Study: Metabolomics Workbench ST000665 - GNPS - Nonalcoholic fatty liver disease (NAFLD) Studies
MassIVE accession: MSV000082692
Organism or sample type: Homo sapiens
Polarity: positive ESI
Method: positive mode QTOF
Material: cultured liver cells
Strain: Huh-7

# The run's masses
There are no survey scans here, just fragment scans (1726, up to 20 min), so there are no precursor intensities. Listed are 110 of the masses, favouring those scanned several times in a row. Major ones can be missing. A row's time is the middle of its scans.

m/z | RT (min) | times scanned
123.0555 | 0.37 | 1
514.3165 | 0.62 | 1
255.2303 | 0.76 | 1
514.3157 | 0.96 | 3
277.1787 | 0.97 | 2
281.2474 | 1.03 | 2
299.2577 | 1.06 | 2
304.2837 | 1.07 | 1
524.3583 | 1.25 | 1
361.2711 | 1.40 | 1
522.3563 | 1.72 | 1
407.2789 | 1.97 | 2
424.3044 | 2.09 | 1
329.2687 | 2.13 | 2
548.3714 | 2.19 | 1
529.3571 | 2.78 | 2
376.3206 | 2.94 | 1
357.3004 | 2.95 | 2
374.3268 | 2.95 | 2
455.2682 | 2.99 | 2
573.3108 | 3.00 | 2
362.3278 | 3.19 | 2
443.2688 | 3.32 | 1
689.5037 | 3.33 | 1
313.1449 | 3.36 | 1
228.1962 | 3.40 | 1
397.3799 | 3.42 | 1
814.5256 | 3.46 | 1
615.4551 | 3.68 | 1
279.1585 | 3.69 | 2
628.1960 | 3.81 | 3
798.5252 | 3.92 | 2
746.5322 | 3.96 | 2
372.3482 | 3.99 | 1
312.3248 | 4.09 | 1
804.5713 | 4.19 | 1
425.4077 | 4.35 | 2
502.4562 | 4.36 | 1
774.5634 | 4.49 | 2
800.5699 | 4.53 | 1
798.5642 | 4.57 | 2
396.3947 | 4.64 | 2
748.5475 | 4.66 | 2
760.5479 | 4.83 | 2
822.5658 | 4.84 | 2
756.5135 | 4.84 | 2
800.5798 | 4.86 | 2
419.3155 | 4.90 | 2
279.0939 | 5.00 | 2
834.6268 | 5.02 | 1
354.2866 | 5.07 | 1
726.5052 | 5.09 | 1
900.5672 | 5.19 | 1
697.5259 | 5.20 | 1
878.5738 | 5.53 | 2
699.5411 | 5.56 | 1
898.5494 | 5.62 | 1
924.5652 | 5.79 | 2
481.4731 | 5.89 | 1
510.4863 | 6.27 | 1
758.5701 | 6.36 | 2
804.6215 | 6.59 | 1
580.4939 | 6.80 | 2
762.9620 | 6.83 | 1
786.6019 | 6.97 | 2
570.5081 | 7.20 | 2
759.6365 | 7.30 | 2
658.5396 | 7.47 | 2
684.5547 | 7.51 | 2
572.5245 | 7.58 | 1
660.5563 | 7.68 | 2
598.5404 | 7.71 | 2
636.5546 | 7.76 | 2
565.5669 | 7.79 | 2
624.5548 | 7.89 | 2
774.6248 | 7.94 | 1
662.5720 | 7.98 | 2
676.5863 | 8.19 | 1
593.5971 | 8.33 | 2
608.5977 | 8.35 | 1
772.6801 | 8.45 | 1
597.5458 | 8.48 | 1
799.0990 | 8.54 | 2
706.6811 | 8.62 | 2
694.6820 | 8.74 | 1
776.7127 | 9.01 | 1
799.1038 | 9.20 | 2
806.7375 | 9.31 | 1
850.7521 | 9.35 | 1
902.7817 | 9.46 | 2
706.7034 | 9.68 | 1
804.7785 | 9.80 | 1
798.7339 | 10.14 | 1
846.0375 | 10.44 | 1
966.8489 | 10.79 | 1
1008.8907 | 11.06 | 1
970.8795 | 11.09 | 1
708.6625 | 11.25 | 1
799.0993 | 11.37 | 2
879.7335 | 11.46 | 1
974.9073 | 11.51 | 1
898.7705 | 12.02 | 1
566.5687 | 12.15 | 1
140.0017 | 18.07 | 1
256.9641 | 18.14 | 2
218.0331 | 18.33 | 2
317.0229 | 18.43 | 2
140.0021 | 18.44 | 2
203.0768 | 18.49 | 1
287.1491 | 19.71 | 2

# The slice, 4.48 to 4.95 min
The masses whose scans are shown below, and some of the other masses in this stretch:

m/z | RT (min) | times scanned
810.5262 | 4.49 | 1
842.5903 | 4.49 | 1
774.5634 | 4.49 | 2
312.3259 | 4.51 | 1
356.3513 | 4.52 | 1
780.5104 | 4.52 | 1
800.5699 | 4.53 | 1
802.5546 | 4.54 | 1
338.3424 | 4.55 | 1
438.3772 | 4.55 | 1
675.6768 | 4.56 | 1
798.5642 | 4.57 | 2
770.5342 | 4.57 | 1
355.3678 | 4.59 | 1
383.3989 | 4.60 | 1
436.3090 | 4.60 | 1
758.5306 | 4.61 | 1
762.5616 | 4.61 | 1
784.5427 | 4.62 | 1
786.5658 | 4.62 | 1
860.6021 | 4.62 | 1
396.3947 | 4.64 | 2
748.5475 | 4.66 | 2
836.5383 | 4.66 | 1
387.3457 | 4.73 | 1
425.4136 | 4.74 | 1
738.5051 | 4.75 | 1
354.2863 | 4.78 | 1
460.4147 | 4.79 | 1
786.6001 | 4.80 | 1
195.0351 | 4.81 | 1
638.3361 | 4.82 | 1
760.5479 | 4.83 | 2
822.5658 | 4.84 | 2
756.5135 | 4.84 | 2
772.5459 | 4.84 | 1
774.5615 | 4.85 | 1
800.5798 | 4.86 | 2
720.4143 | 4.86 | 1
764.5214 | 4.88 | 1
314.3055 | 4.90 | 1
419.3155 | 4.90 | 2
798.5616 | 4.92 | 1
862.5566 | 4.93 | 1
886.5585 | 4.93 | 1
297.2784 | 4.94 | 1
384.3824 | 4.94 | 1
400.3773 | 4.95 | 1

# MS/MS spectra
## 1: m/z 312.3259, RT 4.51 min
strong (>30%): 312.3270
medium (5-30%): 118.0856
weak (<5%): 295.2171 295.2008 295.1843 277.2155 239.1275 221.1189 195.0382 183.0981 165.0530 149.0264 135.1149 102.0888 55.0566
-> Best ion formula, uncertain: C20H42NO+. The call may need more than this one scan.

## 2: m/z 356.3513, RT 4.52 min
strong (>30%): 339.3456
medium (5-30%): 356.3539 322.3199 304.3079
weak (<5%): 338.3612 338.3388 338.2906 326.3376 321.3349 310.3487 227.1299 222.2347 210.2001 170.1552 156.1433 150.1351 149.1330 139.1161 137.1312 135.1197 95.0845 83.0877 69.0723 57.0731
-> Best ion formula, uncertain: C22H46NO2+. Some main peaks are unassigned, so the spectrum may be mixed.

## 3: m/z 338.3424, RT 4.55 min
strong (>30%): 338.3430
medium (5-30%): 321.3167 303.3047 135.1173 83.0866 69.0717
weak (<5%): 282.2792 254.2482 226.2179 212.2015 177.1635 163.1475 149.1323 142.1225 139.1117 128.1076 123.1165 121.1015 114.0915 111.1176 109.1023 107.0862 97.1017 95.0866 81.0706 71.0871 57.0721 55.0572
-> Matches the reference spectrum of FA 22:1 amide: C22H43NO, ion [M+H]+.
Annotated peaks: m/z 81.0706 C6H9+; m/z 83.0866 C6H11+; m/z 95.0866 C7H11+; m/z 97.1017 C7H13+; m/z 107.0862 C8H11+; m/z 109.1023 C8H13+; m/z 111.1176 C8H15+; m/z 114.0915 C6H12NO+; m/z 121.1015 C9H13+; m/z 123.1165 C9H15+; m/z 128.1076 C7H14NO+; m/z 135.1173 C10H15+; m/z 139.1117 C9H15O+ loss of C13H29N; m/z 142.1225 C8H16NO+ loss of C14H28; m/z 149.1323 C11H17+; m/z 163.1475 C12H19+; m/z 177.1635 C13H21+; m/z 212.2015 C13H26NO+ loss of C9H18; m/z 226.2179 C14H28NO+ loss of C8H16; m/z 254.2482 C16H32NO+ loss of C6H12; m/z 303.3047 C22H39+ loss of H2O + NH3; m/z 321.3167 C22H41O+ loss of NH3; m/z 338.3430 C22H44NO+ precursor

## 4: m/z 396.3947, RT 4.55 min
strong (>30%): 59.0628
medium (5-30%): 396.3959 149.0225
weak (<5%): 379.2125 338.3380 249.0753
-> Best ion formula, uncertain: C24H50N3O+. This ion alone may not settle the call. Some main peaks are unassigned, so the spectrum may be mixed.

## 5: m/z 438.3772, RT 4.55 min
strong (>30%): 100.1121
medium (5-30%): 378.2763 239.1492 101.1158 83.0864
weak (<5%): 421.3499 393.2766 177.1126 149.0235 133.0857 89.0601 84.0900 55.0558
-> By mass alone: 100.1121 C6H14N+, 83.0864 C6H11+. Formula: undetermined. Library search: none.

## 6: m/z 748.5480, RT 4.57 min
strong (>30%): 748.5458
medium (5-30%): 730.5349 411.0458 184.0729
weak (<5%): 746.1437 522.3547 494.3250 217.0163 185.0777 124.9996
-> Best ion formula, uncertain: C40H79NO9P+.
Annotated peaks: m/z 184.0729 C5H15NO4P+; m/z 730.5349 C40H77NO8P+ loss of H2O; m/z 748.5458 C40H79NO9P+ precursor

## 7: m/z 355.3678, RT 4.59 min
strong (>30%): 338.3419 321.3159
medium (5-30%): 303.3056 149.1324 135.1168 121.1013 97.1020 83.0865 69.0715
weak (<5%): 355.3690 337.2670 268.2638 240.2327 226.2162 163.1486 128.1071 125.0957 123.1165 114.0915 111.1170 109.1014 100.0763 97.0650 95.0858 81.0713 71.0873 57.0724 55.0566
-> Comes out with scan 3, and the two masses fit one molecule, C22H43NO, as [M+H]+ there and [M+NH4]+ here. That would make the ion C22H47N2O+.
Annotated peaks: m/z 83.0865 C6H11+; m/z 95.0858 C7H11+; m/z 97.1020 C7H13+; m/z 121.1013 C9H13+; m/z 135.1168 C10H15+; m/z 149.1324 C11H17+; m/z 338.3419 C22H44NO+ loss of NH3; m/z 355.3690 C22H47N2O+ precursor

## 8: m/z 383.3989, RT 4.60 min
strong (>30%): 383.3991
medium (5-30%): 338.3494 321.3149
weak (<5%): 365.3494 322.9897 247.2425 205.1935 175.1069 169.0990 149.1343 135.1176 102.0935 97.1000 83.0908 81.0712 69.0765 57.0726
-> Best ion formula, uncertain: C24H51N2O+. This scan alone may not settle the call.

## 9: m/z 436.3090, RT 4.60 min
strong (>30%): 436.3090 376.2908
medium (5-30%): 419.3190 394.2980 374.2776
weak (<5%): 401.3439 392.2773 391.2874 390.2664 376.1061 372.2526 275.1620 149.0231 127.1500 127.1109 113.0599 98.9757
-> Precursor loses C2H2O to 394.2980, C2H4O2 to 376.2908. Ranked ion formulas (unconfirmed): C22H46NO5S+ 0.45. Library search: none.

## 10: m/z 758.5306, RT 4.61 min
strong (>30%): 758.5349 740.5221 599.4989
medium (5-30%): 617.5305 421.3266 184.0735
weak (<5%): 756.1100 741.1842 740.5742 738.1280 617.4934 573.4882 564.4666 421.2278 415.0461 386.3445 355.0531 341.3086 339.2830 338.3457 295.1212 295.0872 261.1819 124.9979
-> A weak lead: PE 36:3;O, C41H76NO9P, [M+H]+.
Annotated peaks: m/z 184.0735 C5H15NO4P+; m/z 617.5305 C36H74O5P+ loss of C5H3NO4; m/z 740.5221 C41H75NO8P+ loss of H2O; m/z 758.5349 C41H77NO9P+ precursor

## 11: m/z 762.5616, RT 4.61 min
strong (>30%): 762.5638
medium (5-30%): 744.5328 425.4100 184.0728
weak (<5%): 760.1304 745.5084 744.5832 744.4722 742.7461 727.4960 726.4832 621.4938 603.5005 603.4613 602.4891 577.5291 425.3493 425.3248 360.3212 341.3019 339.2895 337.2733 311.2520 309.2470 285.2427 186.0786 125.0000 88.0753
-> Likely the lipid PS O-35:1 (C41H80NO9P, [M+H]+).
Annotated peaks: m/z 88.0753 C4H10NO+; m/z 184.0728 C5H15NO4P+; m/z 285.2427 C17H33O3+; m/z 337.2733 C21H37O3+; m/z 339.2895 C21H39O3+; m/z 425.3248 C25H45O5+; m/z 603.5005 C38H67O5+; m/z 744.5328 C41H77O9P+•; m/z 762.5638 C41H81NO9P+ precursor

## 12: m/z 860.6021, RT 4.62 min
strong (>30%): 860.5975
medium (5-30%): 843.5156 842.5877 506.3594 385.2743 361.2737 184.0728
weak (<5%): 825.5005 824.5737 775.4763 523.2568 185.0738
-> Best ion formula, uncertain: C46H87NO11P+.
Structure candidates for C46H87NO11P [M+H]+, most likely first: CCCCCCCCCCCCCCCCCC(=O)OCC(COP(=O)(O)OCC[N+](C)(C)C)OC(=O)CCCCCCC1C(O)CC(=O)C1C=CC(O)CCCCC, p=9%; CCCCCCCCCCCCCCCCCC(=O)OC(COC(=O)CCCCCCC1C(O)CC(=O)C1C=CC(O)CCCCC)COP(=O)(O)OCC[N+](C)(C)C, p=4%; other, p=87%
Annotated peaks: m/z 184.0728 C5H15NO4P+; m/z 361.2737 C23H37O3+; m/z 506.3594 C26H53NO6P+; m/z 842.5877 C46H85NO10P+ loss of H2O; m/z 860.5975 C46H87NO11P+ precursor

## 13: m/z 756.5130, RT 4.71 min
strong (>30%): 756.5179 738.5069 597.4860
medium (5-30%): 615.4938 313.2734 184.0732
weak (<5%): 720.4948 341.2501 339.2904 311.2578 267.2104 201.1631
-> Best ion formula, uncertain: C41H75NO9P+.
Annotated peaks: m/z 184.0732 C5H15NO4P+; m/z 313.2734 C19H37O3+; m/z 615.4938 C39H68O3P+ loss of C2H7NO6; m/z 720.4948 C41H71NO7P+ loss of 2 H2O; m/z 738.5069 C41H73NO8P+ loss of H2O; m/z 756.5179 C41H75NO9P+ precursor

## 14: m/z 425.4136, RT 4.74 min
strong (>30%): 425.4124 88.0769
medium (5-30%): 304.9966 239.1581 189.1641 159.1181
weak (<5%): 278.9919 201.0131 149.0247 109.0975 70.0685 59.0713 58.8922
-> By mass alone: 159.1181 C12H15+, 88.0769 C4H10NO+. Formula: undetermined. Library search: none.

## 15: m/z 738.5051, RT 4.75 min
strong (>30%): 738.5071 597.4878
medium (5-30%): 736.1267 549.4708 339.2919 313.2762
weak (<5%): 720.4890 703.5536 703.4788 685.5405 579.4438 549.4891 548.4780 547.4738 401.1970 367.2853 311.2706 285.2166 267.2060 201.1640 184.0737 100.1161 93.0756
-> The ion is C41H73NO8P+. Likely class: Glycerophospholipids.
Annotated peaks: m/z 184.0737 C5H15NO4P+; m/z 201.1640 C15H21+; m/z 313.2762 C19H37O3+; m/z 339.2919 C21H39O3+; m/z 367.2853 C22H39O4+; m/z 547.4738 C35H63O4+ loss of C6H10NO4P; m/z 548.4780 C31H67NO4P+ loss of C10H6O4; m/z 549.4891 C35H65O4+ loss of C6H8NO4P; m/z 597.4878 C39H65O4+ loss of C2H8NO4P; m/z 738.5071 C41H73NO8P+ precursor

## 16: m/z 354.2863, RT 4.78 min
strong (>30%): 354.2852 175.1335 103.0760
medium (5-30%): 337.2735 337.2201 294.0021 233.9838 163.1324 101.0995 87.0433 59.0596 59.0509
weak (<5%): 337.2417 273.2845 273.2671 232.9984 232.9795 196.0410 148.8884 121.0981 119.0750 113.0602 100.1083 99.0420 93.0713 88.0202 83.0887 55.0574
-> By mass alone: 163.1324 C8H19O3+, 103.0760 C5H11O2+, 87.0433 C4H7O2+, 59.0596 C2H7N2+. Formula: undetermined. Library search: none.

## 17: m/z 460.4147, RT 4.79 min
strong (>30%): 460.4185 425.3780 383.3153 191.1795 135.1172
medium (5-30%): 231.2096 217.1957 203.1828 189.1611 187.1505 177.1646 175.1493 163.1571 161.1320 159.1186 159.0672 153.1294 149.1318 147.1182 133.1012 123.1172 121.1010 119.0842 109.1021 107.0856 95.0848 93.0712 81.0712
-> Likely formula C30H50O2 ([M+NH4]+, ion C30H54NO2+).
Structure candidates for C30H50O2 [M+NH4]+, most likely first: diepoxysqualene, CC(=CCCC=C(C)CCC=C(C)CCC1OC1(C)C)CCC=C(C)CCC1OC1(C)C, p=15%; alpha-Onocerin, C=C1CCC2C(C)(C)C(O)CCC2(C)C1CCC1C(=C)CCC2C(C)(C)C(O)CCC12C, p=6%; Lup-20(29)-ene-2alpha,3beta-diol, C=C(C)C1CCC2(C)CCC3(C)C(CCC4C5(C)CC(O)C(O)C(C)(C)C5CCC43C)C12, p=4%; 29-Hydroxyfriedelan-3-one, CC1C(=O)CCC2C1(C)CCC1C2(C)CCC2(C)C3CC(C)(CO)CCC3(C)CCC12C, p=3%; other, p=72%
Annotated peaks: m/z 93.0712 C7H9+; m/z 95.0848 C7H11+; m/z 107.0856 C8H11+; m/z 109.1021 C8H13+; m/z 121.1010 C9H13+; m/z 123.1172 C9H15+; m/z 133.1012 C10H13+; m/z 135.1172 C10H15+; m/z 147.1182 C11H15+; m/z 149.1318 C11H17+; m/z 161.1320 C12H17+; m/z 175.1493 C13H19+; m/z 177.1646 C13H21+; m/z 191.1795 C14H23+; m/z 217.1957 C16H25+; m/z 231.2096 C17H27+; m/z 425.3780 C30H49O+ loss of H2O + NH3; m/z 460.4185 C30H54NO2+ precursor

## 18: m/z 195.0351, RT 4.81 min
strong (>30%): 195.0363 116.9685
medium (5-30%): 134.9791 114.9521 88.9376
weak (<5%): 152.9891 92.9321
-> Reads as inorganic or metal-containing ion.

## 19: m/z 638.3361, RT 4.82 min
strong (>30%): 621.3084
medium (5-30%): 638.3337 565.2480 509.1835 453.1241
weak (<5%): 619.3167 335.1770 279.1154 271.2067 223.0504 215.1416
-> Best ion formula, uncertain: C33H54NO7P2+.
Structure candidates for C33H50O7P2 [M+NH4]+, most likely first: CC(C)(C)c1ccc(OP2OCC3(CO2)COP(=O)(Oc2ccc(C(C)(C)C)cc2C(C)(C)C)OC3)c(C(C)(C)C)c1, p=39%; other, p=61%
Annotated peaks: m/z 453.1241 C21H27O7P2+ loss of C12H27N; m/z 509.1835 C25H35O7P2+ loss of C8H19N; m/z 565.2480 C29H43O7P2+ loss of C4H11N; m/z 621.3084 C33H51O7P2+ loss of NH3; m/z 638.3337 C33H54NO7P2+ precursor

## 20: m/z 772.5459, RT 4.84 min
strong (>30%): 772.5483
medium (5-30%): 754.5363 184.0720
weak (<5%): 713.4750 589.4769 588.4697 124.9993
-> Precursor loses H2O to 754.5363, C3H9N to 713.4750. Formula: undetermined. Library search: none.

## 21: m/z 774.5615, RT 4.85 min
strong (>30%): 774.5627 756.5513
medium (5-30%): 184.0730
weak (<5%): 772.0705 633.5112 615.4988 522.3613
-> Likely the lipid PC 34:2;O (C42H80NO9P, [M+H]+).
Annotated peaks: m/z 184.0730 C5H15NO4P+; m/z 756.5513 C42H79NO8P+ loss of H2O; m/z 774.5627 C42H81NO9P+ precursor

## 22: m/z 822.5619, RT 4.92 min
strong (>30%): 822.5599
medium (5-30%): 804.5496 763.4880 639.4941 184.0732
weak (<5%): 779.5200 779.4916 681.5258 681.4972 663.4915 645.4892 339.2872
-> Best ion formula, uncertain: C44H82NNaO9P+.
Annotated peaks: m/z 339.2872 C19H40NaO3+; m/z 763.4880 C41H73NaO9P+ loss of C3H9N; m/z 779.5200 C42H77NaO9P+ loss of C2H5N; m/z 804.5496 C44H80NNaO8P+ loss of H2O; m/z 822.5599 C44H82NNaO9P+ precursor

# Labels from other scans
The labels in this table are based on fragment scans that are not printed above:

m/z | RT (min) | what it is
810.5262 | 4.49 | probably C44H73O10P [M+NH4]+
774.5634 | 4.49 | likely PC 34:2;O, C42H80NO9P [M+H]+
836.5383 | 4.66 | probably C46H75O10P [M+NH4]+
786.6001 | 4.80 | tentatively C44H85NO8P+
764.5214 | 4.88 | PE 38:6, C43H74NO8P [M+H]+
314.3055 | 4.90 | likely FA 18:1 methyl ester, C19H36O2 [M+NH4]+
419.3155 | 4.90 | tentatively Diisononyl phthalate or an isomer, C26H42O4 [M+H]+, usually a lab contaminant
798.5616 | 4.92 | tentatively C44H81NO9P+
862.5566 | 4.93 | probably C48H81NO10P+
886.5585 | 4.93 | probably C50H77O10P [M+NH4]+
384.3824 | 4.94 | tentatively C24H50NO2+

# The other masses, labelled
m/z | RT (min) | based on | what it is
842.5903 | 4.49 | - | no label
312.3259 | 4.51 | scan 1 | tentatively C20H42NO+
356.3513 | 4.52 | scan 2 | tentatively C22H46NO2+ (the spectrum may be mixed)
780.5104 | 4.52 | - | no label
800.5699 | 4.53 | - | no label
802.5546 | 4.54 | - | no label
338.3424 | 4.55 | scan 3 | putatively FA 22:1 amide, C22H43NO [M+H]+, usually a lab contaminant
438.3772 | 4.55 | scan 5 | no label
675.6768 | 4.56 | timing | probably [2M+H]+ of the molecule that gives 338.3424 (putatively FA 22:1 amide), usually a lab contaminant
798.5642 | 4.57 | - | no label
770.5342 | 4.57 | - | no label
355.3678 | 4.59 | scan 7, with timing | probably [M+NH4]+ of the molecule that gives 338.3424 (putatively FA 22:1 amide), usually a lab contaminant
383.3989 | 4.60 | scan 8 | tentatively C24H51N2O+
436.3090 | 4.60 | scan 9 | no label
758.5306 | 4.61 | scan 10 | tentatively PE 36:3;O, C41H76NO9P [M+H]+
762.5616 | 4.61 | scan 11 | likely PS O-35:1, C41H80NO9P [M+H]+
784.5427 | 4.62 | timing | probably [M+Na]+ of the molecule that gives 762.5616 (likely PS O-35:1)
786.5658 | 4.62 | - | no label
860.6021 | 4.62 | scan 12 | tentatively C46H87NO11P+
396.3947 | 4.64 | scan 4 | tentatively C24H50N3O+ (the spectrum may be mixed)
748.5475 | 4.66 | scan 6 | tentatively C40H79NO9P+
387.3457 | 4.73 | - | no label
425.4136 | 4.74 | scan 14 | no label
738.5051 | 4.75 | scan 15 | C41H73NO8P+
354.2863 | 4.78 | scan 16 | no label
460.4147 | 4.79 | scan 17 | probably C30H50O2 [M+NH4]+
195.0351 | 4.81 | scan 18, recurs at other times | probably an inorganic or metal-containing ion (perhaps background, or a peak's tail)
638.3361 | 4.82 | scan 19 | tentatively C33H54NO7P2+
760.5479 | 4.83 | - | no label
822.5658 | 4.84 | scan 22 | tentatively C44H82NNaO9P+
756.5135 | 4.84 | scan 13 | tentatively C41H75NO9P+
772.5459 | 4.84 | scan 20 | no label
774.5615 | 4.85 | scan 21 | likely PC 34:2;O, C42H80NO9P [M+H]+
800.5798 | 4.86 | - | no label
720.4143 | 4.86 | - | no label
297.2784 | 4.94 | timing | probably [M+H]+ of the molecule that gives 314.3055 (likely FA 18:1 methyl ester)
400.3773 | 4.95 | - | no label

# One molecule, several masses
- At 4.55 min, 3 masses probably come from one molecule, putatively FA 22:1 amide (C22H43NO), usually a lab contaminant: 338.3424 [M+H]+, 355.3678 [M+NH4]+ and 675.6768 [2M+H]+.
- At 4.61 min, 2 masses probably come from one molecule, likely PS O-35:1 (C41H80NO9P): 762.5616 [M+H]+ and 784.5427 [M+Na]+.
- At 4.90 min, 2 masses probably come from one molecule, likely FA 18:1 methyl ester (C19H36O2): 314.3055 [M+NH4]+ and 297.2784 [M+H]+.